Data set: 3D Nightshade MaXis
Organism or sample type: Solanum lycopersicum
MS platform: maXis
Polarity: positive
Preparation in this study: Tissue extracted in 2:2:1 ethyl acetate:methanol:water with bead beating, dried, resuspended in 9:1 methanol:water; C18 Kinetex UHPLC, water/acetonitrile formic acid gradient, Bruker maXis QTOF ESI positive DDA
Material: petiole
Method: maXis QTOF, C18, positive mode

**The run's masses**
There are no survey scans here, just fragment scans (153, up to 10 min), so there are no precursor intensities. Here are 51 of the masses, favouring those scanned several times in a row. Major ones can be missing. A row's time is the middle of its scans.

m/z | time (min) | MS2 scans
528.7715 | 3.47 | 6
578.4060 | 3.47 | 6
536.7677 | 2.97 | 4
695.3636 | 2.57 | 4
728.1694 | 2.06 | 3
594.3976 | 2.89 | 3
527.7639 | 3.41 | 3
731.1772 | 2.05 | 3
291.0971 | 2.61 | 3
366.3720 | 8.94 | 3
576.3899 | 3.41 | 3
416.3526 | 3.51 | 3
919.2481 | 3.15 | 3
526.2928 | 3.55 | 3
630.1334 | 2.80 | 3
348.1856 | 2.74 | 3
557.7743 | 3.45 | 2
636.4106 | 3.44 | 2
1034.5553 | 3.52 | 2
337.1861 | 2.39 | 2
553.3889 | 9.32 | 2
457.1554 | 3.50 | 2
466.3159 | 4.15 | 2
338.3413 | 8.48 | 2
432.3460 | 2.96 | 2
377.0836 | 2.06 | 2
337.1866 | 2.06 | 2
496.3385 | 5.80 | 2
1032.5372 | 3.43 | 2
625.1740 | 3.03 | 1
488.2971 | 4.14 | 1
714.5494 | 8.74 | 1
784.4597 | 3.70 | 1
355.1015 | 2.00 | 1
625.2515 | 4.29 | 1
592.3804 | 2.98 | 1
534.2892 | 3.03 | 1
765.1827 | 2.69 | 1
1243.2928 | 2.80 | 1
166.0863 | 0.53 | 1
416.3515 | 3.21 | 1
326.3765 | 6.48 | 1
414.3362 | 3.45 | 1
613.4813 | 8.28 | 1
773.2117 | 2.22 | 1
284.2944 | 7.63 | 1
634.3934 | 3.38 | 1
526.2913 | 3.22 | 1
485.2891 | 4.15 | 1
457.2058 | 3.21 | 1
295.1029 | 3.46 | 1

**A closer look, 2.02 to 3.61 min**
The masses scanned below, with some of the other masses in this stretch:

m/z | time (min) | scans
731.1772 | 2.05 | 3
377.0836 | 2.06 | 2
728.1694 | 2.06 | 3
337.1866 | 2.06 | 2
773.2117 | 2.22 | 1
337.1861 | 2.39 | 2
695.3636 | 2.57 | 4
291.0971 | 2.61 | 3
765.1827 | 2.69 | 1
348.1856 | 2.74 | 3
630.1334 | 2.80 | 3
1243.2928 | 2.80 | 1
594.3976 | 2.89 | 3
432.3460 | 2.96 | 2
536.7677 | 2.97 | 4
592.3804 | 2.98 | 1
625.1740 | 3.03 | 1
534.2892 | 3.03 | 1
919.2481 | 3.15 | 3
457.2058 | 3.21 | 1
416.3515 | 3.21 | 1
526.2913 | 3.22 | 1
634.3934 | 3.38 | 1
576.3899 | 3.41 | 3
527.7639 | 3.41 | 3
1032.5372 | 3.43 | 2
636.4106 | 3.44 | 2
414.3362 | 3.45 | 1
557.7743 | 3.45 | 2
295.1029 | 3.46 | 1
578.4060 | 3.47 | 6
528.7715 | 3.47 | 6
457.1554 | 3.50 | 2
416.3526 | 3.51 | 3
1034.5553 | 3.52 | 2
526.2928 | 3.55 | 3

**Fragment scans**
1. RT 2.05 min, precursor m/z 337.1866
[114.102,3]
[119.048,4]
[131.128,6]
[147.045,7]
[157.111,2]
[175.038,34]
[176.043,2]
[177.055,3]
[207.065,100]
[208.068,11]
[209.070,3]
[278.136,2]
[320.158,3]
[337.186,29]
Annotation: [M+H]+ of C16H24N4O4; best candidate, uncertain: Sinapoylagmatine, COc1cc(C=CC(=O)NCCCCN=C(N)N)cc(OC)c1O. Class: Cinnamic acids and derivatives.
Peak formulas, by exact mass: m/z 337.186 C16H25N4O4+ (precursor); m/z 207.065 C11H11O4+ (C5H14N4 lost); m/z 175.038 C10H7O3+ (C6H18N4O lost); m/z 147.045 C9H7O2+ (C7H18N4O2 lost); m/z 131.128 C5H15N4+
Structure candidates for C16H24N4O4 [M+H]+, most likely first: Sinapoylagmatine, COc1cc(C=CC(=O)NCCCCN=C(N)N)cc(OC)c1O (66%); none of these (34%)

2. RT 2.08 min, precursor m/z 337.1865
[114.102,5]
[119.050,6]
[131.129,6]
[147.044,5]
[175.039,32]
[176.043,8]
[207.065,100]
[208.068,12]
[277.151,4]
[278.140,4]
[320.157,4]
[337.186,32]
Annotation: [M+H]+ of C16H24N4O4; best candidate, uncertain: Sinapoylagmatine, COc1cc(C=CC(=O)NCCCCN=C(N)N)cc(OC)c1O. Class: Cinnamic acids and derivatives.
Peak formulas, by exact mass: m/z 337.186 C16H25N4O4+ (precursor); m/z 207.065 C11H11O4+ (C5H14N4 lost); m/z 175.039 C10H7O3+ (C6H18N4O lost); m/z 147.044 C9H7O2+ (C7H18N4O2 lost); m/z 131.129 C5H15N4+; m/z 119.050 C8H7O+; m/z 114.102 C5H12N3+
Structure candidates for C16H24N4O4 [M+H]+, most likely first: Sinapoylagmatine, COc1cc(C=CC(=O)NCCCCN=C(N)N)cc(OC)c1O (66%); none of these (34%)

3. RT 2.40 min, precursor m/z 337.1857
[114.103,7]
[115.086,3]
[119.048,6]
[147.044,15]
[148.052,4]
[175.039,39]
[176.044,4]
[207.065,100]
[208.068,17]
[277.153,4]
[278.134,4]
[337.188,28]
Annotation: [M+H]+ of C16H24N4O4; best candidate, uncertain: Sinapoylagmatine, COc1cc(C=CC(=O)NCCCCN=C(N)N)cc(OC)c1O.
Peak formulas, by exact mass: m/z 337.188 C16H25N4O4+ (precursor); m/z 277.153 C15H21N2O3+ (CH4N2O lost); m/z 207.065 C11H11O4+ (C5H14N4 lost); m/z 175.039 C10H7O3+ (C6H18N4O lost); m/z 147.044 C9H7O2+ (C7H18N4O2 lost); m/z 119.048 C8H7O+; m/z 114.103 C5H12N3+
Structure candidates for C16H24N4O4 [M+H]+, most likely first: Sinapoylagmatine, COc1cc(C=CC(=O)NCCCCN=C(N)N)cc(OC)c1O (66%); none of these (34%)

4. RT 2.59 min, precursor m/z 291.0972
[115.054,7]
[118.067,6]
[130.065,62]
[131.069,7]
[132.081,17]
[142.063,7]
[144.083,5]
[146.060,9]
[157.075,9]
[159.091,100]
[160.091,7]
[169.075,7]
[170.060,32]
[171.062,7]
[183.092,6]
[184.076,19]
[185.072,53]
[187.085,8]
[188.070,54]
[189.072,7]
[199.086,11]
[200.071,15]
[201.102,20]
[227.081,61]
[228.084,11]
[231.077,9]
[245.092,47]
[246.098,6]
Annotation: [M+H]+ of C14H14N2O5; best candidate, uncertain: Malonyltryptophan, O=C(O)CC(=O)NC(Cc1c[nH]c2ccccc12)C(=O)O.
Peak formulas, by exact mass: m/z 245.092 C13H13N2O3+ (CH2O2 lost); m/z 231.077 C12H11N2O3+ (C2H4O2 lost); m/z 227.081 C13H11N2O2+ (CH2O2 + H2O lost); m/z 201.102 C12H13N2O+ (C2H2O4 lost); m/z 200.071 C12H10NO2+ (C2H5NO3 lost); m/z 199.086 C12H11N2O+ (C2H4O4 lost); m/z 188.070 C11H10NO2+ (C3H5NO3 lost); m/z 187.085 C11H11N2O+ (C3H4O4 lost); m/z 185.072 C11H9N2O+ (C3H6O4 lost); m/z 184.076 C12H10NO+ (C2H5NO4 lost); m/z 183.092 C12H11N2+ (C2H4O5 lost); m/z 170.060 C11H8NO+ (C3H7NO4 lost); m/z 169.075 C11H9N2+ (C3H6O5 lost); m/z 159.091 C10H11N2+ (C4H4O5 lost); m/z 157.075 C10H9N2+ (C4H6O5 lost); m/z 146.060 C9H8NO+ (C5H7NO4 lost); m/z 132.081 C9H10N+ (C5H5NO5 lost); m/z 130.065 C9H8N+ (C5H7NO5 lost); m/z 115.054 C9H7+ (C5H8N2O5 lost)
Structure candidates for C14H14N2O5 [M+H]+, most likely first: Malonyltryptophan, O=C(O)CC(=O)NC(Cc1c[nH]c2ccccc12)C(=O)O (67%); none of these (33%)

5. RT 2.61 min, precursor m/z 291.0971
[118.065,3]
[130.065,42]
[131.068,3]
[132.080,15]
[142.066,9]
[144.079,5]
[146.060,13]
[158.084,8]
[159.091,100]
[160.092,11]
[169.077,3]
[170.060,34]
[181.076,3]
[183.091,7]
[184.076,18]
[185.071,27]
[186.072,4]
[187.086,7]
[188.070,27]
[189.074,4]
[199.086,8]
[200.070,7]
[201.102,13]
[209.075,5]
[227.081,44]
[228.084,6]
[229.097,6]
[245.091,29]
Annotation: [M+H]+ of C14H14N2O5; best candidate, uncertain: Malonyltryptophan, O=C(O)CC(=O)NC(Cc1c[nH]c2ccccc12)C(=O)O. Class: Carboxylic acids and derivatives.
Peak formulas, by exact mass: m/z 245.091 C13H13N2O3+ (CH2O2 lost); m/z 229.097 C13H13N2O2+ (CH2O3 lost); m/z 227.081 C13H11N2O2+ (CH2O2 + H2O lost); m/z 201.102 C12H13N2O+ (C2H2O4 lost); m/z 200.070 C12H10NO2+ (C2H5NO3 lost); m/z 199.086 C12H11N2O+ (C2H4O4 lost); m/z 188.070 C11H10NO2+ (C3H5NO3 lost); m/z 187.086 C11H11N2O+ (C3H4O4 lost); m/z 185.071 C11H9N2O+ (C3H6O4 lost); m/z 184.076 C12H10NO+ (C2H5NO4 lost); m/z 183.091 C12H11N2+ (C2H4O5 lost); m/z 170.060 C11H8NO+ (C3H7NO4 lost); m/z 159.091 C10H11N2+ (C4H4O5 lost); m/z 146.060 C9H8NO+ (C5H7NO4 lost); m/z 142.066 C10H8N+ (C4H7NO5 lost); m/z 132.080 C9H10N+ (C5H5NO5 lost); m/z 130.065 C9H8N+ (C5H7NO5 lost)
Structure candidates for C14H14N2O5 [M+H]+, most likely first: Malonyltryptophan, O=C(O)CC(=O)NC(Cc1c[nH]c2ccccc12)C(=O)O (67%); none of these (33%)

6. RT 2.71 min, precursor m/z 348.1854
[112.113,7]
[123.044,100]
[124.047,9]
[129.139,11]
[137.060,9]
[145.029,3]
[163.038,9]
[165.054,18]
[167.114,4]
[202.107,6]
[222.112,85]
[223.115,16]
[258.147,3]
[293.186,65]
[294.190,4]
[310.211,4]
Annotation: Fragments with one fitting formula: 129.139 C7H17N2+, 112.113 C7H14N+.

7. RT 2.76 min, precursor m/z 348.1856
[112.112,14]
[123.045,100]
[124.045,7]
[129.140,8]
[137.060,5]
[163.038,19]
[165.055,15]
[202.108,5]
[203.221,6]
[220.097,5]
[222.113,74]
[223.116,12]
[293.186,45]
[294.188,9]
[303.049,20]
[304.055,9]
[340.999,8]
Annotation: Fragments with one fitting formula: 129.140 C7H17N2+, 112.112 C7H14N+.

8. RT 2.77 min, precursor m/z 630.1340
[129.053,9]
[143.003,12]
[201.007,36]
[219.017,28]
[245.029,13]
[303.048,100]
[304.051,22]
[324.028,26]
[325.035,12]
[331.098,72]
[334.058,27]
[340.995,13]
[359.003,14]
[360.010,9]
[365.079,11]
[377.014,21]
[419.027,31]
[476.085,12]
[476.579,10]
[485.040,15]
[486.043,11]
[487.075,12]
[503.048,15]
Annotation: Tentative formulas, best first: C25H28NO18+ 0.09.

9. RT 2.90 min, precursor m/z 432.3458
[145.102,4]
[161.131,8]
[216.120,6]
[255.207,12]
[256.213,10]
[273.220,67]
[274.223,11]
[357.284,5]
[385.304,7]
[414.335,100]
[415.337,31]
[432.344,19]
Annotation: C27H46NO3+; most likely C27H45NO3 as [M+H]+. No structure assigned. This scan alone may not settle the call.
Peak formulas, by exact mass: m/z 432.344 C27H46NO3+ (precursor); m/z 414.335 C27H44NO2+ (H2O lost); m/z 273.220 C19H29O+ (C8H17NO2 lost); m/z 145.102 C11H13+
Structure candidates for C27H45NO3 [M+H]+, most likely first: CC1CNC2(OC3CC4C5CCC6CC(O)CCC6(C)C5CCC4(C)C3C2C)C(O)C1 (16%); Peimine, CC1CCC2N(C1)CC1C3CC4C(CC(O)C5CC(O)CCC54C)C3CCC1C2(C)O (8%); CC1CNC2C(C)C3C(CC4C5CCC6CC(O)CCC6(C)C5CCC43C)OC2(O)C1 (8%); CC1CNC2(CC1O)OC1CC3C4CCC5CC(O)CCC5(C)C4CCC3(C)C1C2C (4%); none of these (64%)

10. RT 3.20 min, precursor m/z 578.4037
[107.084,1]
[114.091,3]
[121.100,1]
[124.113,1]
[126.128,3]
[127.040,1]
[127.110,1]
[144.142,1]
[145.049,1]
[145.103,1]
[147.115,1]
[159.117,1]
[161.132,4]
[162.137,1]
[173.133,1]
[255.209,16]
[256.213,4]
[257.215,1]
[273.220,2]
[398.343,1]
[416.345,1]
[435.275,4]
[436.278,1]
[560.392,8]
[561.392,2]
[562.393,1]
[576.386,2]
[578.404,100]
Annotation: [M+H]+ of C33H55NO7; probably CC1CCC2(NC1)OC1CC3C4CCC5CC(OC6OC(CO)C(O)C(O)C6O)CCC5(C)C4CCC3(C)C1C2C or a near isomer. Class: Steroids and steroid derivatives.
Peak formulas, by exact mass: m/z 578.404 C33H56NO7+ (precursor); m/z 560.392 C33H54NO6+ (H2O lost); m/z 435.275 C25H39O6+ (C8H17NO lost); m/z 398.343 C27H44NO+ (C6H12O6 lost); m/z 273.220 C19H29O+; m/z 255.209 C19H27+; m/z 173.133 C13H17+; m/z 161.132 C12H17+; m/z 159.117 C12H15+; m/z 145.049 C6H9O4+; m/z 127.040 C6H7O3+; m/z 126.128 C8H16N+; m/z 124.113 C8H14N+; m/z 114.091 C6H12NO+; m/z 107.084 C8H11+

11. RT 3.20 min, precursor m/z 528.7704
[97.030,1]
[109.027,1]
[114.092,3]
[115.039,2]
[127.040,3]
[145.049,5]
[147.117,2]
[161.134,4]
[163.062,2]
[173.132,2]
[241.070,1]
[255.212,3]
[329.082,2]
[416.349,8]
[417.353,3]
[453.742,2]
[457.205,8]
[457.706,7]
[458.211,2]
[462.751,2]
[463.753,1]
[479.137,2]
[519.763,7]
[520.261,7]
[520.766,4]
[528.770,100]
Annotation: Fragments with one fitting formula: 147.117 C11H15+, 115.039 C5H7O3+, 97.030 C5H5O2+.

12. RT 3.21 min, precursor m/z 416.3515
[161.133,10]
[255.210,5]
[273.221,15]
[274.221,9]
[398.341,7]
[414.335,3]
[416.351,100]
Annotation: [M+H]+ of C27H45NO2, probably Tomatidine, CC1CCC2(NC1)OC1CC3C4CCC5CC(O)CCC5(C)C4CCC3(C)C1C2C.
Peak formulas, by exact mass: m/z 416.351 C27H46NO2+ (precursor); m/z 398.341 C27H44NO+ (H2O lost); m/z 273.221 C19H29O+ (C8H17NO lost); m/z 255.210 C19H27+ (C8H19NO2 lost); m/z 161.133 C12H17+
Structure candidates for C27H45NO2 [M+H]+, most likely first: Tomatidine, CC1CCC2(NC1)OC1CC3C4CCC5CC(O)CCC5(C)C4CCC3(C)C1C2C (89%); none of these (11%)

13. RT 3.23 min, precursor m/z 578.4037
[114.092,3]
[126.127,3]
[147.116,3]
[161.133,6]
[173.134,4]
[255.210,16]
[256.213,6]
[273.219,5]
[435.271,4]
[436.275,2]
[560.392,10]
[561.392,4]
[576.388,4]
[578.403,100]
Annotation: [M+H]+ of C33H55NO7; probably CC1CCC2(NC1)OC1CC3C4CCC5CC(OC6OC(CO)C(O)C(O)C6O)CCC5(C)C4CCC3(C)C1C2C or a near isomer.
Peak formulas, by exact mass: m/z 578.403 C33H56NO7+ (precursor); m/z 560.392 C33H54NO6+ (H2O lost); m/z 435.271 C25H39O6+ (C8H17NO lost); m/z 273.219 C19H29O+; m/z 255.210 C19H27+; m/z 173.134 C13H17+; m/z 161.133 C12H17+; m/z 147.116 C11H15+; m/z 126.127 C8H16N+; m/z 114.092 C6H12NO+

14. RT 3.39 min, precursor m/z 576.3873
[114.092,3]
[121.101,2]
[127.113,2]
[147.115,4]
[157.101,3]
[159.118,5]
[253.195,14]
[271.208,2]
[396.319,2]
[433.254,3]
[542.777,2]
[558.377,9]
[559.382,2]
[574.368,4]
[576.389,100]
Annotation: Tentatively 3beta-{O-glucopyranosyloxy}-22alphaN-spirosol-5-ene, CC1CCC2(NC1)OC1CC3C4CC=C5CC(OC6OC(CO)C(O)C(O)C6O)CCC5(C)C4CCC3(C)C1C2C or a related isomer (C33H53NO7, [M+H]+).
Peak formulas, by exact mass: m/z 576.389 C33H54NO7+ (precursor); m/z 558.377 C33H52NO6+ (H2O lost); m/z 253.195 C19H25+; m/z 159.118 C12H15+; m/z 157.101 C12H13+; m/z 121.101 C9H13+; m/z 114.092 C6H12NO+

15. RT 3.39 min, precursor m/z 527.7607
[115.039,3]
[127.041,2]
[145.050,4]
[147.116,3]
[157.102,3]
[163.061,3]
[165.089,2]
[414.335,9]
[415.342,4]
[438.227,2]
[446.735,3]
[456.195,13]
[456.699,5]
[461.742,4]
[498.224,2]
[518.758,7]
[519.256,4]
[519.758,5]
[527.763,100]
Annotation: Fragments with one fitting formula: 157.102 C12H13+, 115.039 C5H7O3+.

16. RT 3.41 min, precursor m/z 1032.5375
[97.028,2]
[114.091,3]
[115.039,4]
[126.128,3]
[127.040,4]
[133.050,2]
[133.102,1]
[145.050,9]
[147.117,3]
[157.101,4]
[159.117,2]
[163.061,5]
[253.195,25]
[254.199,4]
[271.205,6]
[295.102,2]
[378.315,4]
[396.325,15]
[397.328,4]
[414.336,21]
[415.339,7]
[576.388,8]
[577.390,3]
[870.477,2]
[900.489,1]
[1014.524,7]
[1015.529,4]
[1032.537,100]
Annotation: [M+H]+ of C50H81NO21; probably Dehydrotomatine, CC1CCC2(NC1)OC1CC3C4CC=C5CC(OC6OC(CO)C(OC7OC(CO)C(O)C(OC8OCC(O)C(O)C8O)C7OC7OC(CO)C(O)C(O)C7O)C(O)C6O)CCC5(C)C4CCC3(C)C1C2C or a near isomer. Class: Steroids and steroid derivatives.
Peak formulas, by exact mass: m/z 1032.537 C50H82NO21+ (precursor); m/z 1014.524 C50H80NO20+ (H2O lost); m/z 900.489 C45H74NO17+ (C5H8O4 lost); m/z 576.388 C33H54NO7+; m/z 414.336 C27H44NO2+; m/z 396.325 C27H42NO+; m/z 378.315 C27H40N+; m/z 295.102 C11H19O9+; m/z 271.205 C19H27O+; m/z 253.195 C19H25+; m/z 163.061 C6H11O5+; m/z 159.117 C12H15+; m/z 157.101 C12H13+; m/z 147.117 C11H15+; m/z 145.050 C6H9O4+; m/z 133.102 C10H13+; m/z 133.050 C5H9O4+; m/z 127.040 C6H7O3+; m/z 126.128 C8H16N+; m/z 115.039 C5H7O3+; m/z 114.091 C6H12NO+; m/z 97.028 C5H5O2+
Structure candidates for C50H81NO21 [M+H]+, most likely first: Dehydrotomatine, CC1CCC2(NC1)OC1CC3C4CC=C5CC(OC6OC(CO)C(OC7OC(CO)C(O)C(OC8OCC(O)C(O)C8O)C7OC7OC(CO)C(O)C(O)C7O)C(O)C6O)CCC5(C)C4CCC3(C)C1C2C (44%); none of these (56%)

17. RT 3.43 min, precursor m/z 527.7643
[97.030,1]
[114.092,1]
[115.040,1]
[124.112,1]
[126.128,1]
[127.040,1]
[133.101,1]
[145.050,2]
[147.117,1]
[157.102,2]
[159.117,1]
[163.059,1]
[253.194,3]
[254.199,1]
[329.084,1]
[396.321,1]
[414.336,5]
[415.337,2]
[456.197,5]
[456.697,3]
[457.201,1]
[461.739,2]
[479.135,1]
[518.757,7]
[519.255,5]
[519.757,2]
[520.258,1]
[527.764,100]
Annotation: Fragments with one fitting formula: 159.117 C12H15+, 157.102 C12H13+, 147.117 C11H15+, 133.101 C10H13+, 126.128 C8H16N+, 124.112 C8H14N+, 114.092 C6H12NO+.

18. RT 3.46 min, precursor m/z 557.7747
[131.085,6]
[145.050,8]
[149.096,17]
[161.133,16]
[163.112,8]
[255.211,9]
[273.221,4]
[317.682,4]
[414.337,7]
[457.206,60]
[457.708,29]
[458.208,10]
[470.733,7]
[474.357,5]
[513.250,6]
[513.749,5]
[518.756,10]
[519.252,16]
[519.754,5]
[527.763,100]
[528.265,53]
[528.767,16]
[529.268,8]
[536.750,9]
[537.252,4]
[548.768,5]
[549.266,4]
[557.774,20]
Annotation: Precursor loses CH2O to 527.763. Fragments with one fitting formula: 161.133 C12H17+, 131.085 C10H11+.

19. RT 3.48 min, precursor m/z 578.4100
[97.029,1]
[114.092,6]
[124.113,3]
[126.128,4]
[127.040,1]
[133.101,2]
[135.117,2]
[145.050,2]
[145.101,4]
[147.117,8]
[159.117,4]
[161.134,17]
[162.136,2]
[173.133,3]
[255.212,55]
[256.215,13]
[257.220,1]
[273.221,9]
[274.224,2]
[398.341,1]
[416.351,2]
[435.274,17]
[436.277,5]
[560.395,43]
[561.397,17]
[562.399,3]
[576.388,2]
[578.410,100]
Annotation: Fragments with one fitting formula: 173.133 C13H17+, 161.134 C12H17+, 159.117 C12H15+, 147.117 C11H15+, 145.101 C11H13+, 126.128 C8H16N+, 124.113 C8H14N+, 114.092 C6H12NO+.

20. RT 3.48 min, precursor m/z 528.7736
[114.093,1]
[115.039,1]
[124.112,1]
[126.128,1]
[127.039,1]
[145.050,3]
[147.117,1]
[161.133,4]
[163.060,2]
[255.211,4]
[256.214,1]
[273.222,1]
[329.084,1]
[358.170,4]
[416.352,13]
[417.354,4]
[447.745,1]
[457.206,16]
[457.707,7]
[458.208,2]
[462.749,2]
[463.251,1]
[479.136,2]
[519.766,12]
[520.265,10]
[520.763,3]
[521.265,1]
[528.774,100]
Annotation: Fragments with one fitting formula: 161.133 C12H17+, 147.117 C11H15+, 126.128 C8H16N+, 124.112 C8H14N+, 115.039 C5H7O3+.

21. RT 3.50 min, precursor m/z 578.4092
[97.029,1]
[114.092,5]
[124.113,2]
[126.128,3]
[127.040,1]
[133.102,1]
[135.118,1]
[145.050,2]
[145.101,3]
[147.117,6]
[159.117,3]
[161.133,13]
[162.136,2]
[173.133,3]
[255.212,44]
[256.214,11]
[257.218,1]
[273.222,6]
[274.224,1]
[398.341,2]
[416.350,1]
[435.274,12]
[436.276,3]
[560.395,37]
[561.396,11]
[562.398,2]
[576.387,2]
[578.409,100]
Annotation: C33H56NO7+; most likely C33H55NO7 as [M+H]+. No structure assigned. This scan alone may not settle the call.
Peak formulas, by exact mass: m/z 578.409 C33H56NO7+ (precursor); m/z 560.395 C33H54NO6+ (H2O lost); m/z 435.274 C25H39O6+ (C8H17NO lost); m/z 273.222 C19H29O+; m/z 255.212 C19H27+; m/z 173.133 C13H17+; m/z 161.133 C12H17+; m/z 159.117 C12H15+; m/z 147.117 C11H15+; m/z 145.101 C11H13+; m/z 126.128 C8H16N+; m/z 124.113 C8H14N+; m/z 114.092 C6H12NO+
Structure candidates for C33H55NO7 [M+H]+, most likely first: CC1CCC2(NC1)OC1CC3C4CCC5CC(OC6OC(CO)C(O)C(O)C6O)CCC5(C)C4CCC3(C)C1C2C (40%); none of these (60%)

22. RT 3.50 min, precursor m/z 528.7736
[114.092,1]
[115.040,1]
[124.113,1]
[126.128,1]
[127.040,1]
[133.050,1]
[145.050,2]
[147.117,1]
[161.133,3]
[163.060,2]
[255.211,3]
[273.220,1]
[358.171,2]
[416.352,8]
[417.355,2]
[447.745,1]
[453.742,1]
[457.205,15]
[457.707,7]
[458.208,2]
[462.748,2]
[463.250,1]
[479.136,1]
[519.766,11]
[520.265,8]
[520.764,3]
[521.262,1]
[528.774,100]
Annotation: Fragments with one fitting formula: 161.133 C12H17+, 147.117 C11H15+, 126.128 C8H16N+, 124.113 C8H14N+.

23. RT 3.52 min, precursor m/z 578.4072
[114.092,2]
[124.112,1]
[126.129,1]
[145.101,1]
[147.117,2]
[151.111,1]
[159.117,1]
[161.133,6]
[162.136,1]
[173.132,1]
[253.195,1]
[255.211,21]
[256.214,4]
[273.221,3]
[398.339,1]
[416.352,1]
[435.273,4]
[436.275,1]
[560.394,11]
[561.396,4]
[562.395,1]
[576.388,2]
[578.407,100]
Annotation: Composition C33H56NO7+; not identified further. Class: Steroids and steroid derivatives. This scan alone may not settle the call.
Peak formulas, by exact mass: m/z 578.407 C33H56NO7+ (precursor); m/z 560.394 C33H54NO6+ (H2O lost); m/z 435.273 C25H39O6+ (C8H17NO lost); m/z 273.221 C19H29O+; m/z 255.211 C19H27+; m/z 173.132 C13H17+; m/z 161.133 C12H17+; m/z 159.117 C12H15+; m/z 147.117 C11H15+; m/z 126.129 C8H16N+; m/z 124.112 C8H14N+; m/z 114.092 C6H12NO+

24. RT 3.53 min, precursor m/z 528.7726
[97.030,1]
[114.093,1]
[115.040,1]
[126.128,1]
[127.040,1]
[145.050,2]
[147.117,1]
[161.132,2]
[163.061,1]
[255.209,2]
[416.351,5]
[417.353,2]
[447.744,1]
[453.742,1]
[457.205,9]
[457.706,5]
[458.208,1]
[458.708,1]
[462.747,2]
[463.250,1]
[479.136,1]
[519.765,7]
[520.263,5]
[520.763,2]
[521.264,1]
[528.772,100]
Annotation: Fragments with one fitting formula: 161.132 C12H17+, 147.117 C11H15+, 126.128 C8H16N+.

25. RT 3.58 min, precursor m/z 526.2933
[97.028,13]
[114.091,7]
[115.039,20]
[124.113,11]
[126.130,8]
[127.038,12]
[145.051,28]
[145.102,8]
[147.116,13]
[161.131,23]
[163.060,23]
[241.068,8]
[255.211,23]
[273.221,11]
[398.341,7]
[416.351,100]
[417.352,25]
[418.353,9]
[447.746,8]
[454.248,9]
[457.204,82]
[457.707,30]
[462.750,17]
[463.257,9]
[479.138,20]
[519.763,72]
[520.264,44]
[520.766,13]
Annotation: Fragments with one fitting formula: 147.116 C11H15+, 145.102 C11H13+, 124.113 C8H14N+, 115.039 C5H7O3+.

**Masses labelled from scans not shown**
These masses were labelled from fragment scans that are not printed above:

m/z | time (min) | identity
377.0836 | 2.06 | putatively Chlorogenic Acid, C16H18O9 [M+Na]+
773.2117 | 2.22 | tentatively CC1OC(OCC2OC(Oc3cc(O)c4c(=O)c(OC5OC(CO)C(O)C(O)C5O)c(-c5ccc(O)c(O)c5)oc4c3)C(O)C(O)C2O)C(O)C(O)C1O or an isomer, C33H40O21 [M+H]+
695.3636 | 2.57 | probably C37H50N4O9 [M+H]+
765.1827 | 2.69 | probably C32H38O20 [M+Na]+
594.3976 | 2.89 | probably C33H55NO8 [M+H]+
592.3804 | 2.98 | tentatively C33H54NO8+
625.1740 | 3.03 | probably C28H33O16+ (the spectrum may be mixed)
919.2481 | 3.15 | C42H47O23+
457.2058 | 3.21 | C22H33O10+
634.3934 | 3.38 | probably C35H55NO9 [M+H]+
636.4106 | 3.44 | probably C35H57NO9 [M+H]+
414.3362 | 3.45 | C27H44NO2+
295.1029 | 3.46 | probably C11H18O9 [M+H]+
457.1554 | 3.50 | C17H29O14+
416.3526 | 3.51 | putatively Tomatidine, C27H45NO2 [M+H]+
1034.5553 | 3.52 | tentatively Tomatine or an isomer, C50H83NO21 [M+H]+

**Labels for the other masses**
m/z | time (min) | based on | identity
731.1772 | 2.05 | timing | probably [2M+Na]+ of the molecule that gives 377.0836 (putatively Chlorogenic Acid)
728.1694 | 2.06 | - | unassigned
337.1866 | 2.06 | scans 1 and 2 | tentatively Sinapoylagmatine, C16H24N4O4 [M+H]+
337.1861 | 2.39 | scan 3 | tentatively Sinapoylagmatine, C16H24N4O4 [M+H]+
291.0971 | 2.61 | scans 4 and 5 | tentatively Malonyltryptophan, C14H14N2O5 [M+H]+
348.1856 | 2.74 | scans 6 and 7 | unassigned
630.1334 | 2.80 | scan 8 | unassigned
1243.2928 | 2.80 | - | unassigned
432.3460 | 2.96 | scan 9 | probably C27H45NO3 [M+H]+
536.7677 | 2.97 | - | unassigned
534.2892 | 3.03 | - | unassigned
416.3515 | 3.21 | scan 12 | likely Tomatidine, C27H45NO2 [M+H]+
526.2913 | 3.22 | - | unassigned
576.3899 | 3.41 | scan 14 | tentatively 3beta-{O-glucopyranosyloxy}-22alphaN-spirosol-5-ene or an isomer, C33H53NO7 [M+H]+
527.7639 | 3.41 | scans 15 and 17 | unassigned
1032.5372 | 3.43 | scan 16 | likely Dehydrotomatine or an isomer, C50H81NO21 [M+H]+
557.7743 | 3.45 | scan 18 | unassigned
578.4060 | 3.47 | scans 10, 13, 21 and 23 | likely CC1CCC2(NC1)OC1CC3C4CCC5CC(OC6OC(CO)C(O)C(O)C6O)CCC5(C)C4CCC3(C)C1C2C or an isomer, C33H55NO7 [M+H]+
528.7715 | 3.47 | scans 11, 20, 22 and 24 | unassigned
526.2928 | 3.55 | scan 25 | unassigned

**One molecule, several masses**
- At 2.06 min, 2 masses probably come from one molecule, putatively Chlorogenic Acid (C16H18O9): 377.0836 [M+Na]+ and 731.1772 [2M+Na]+.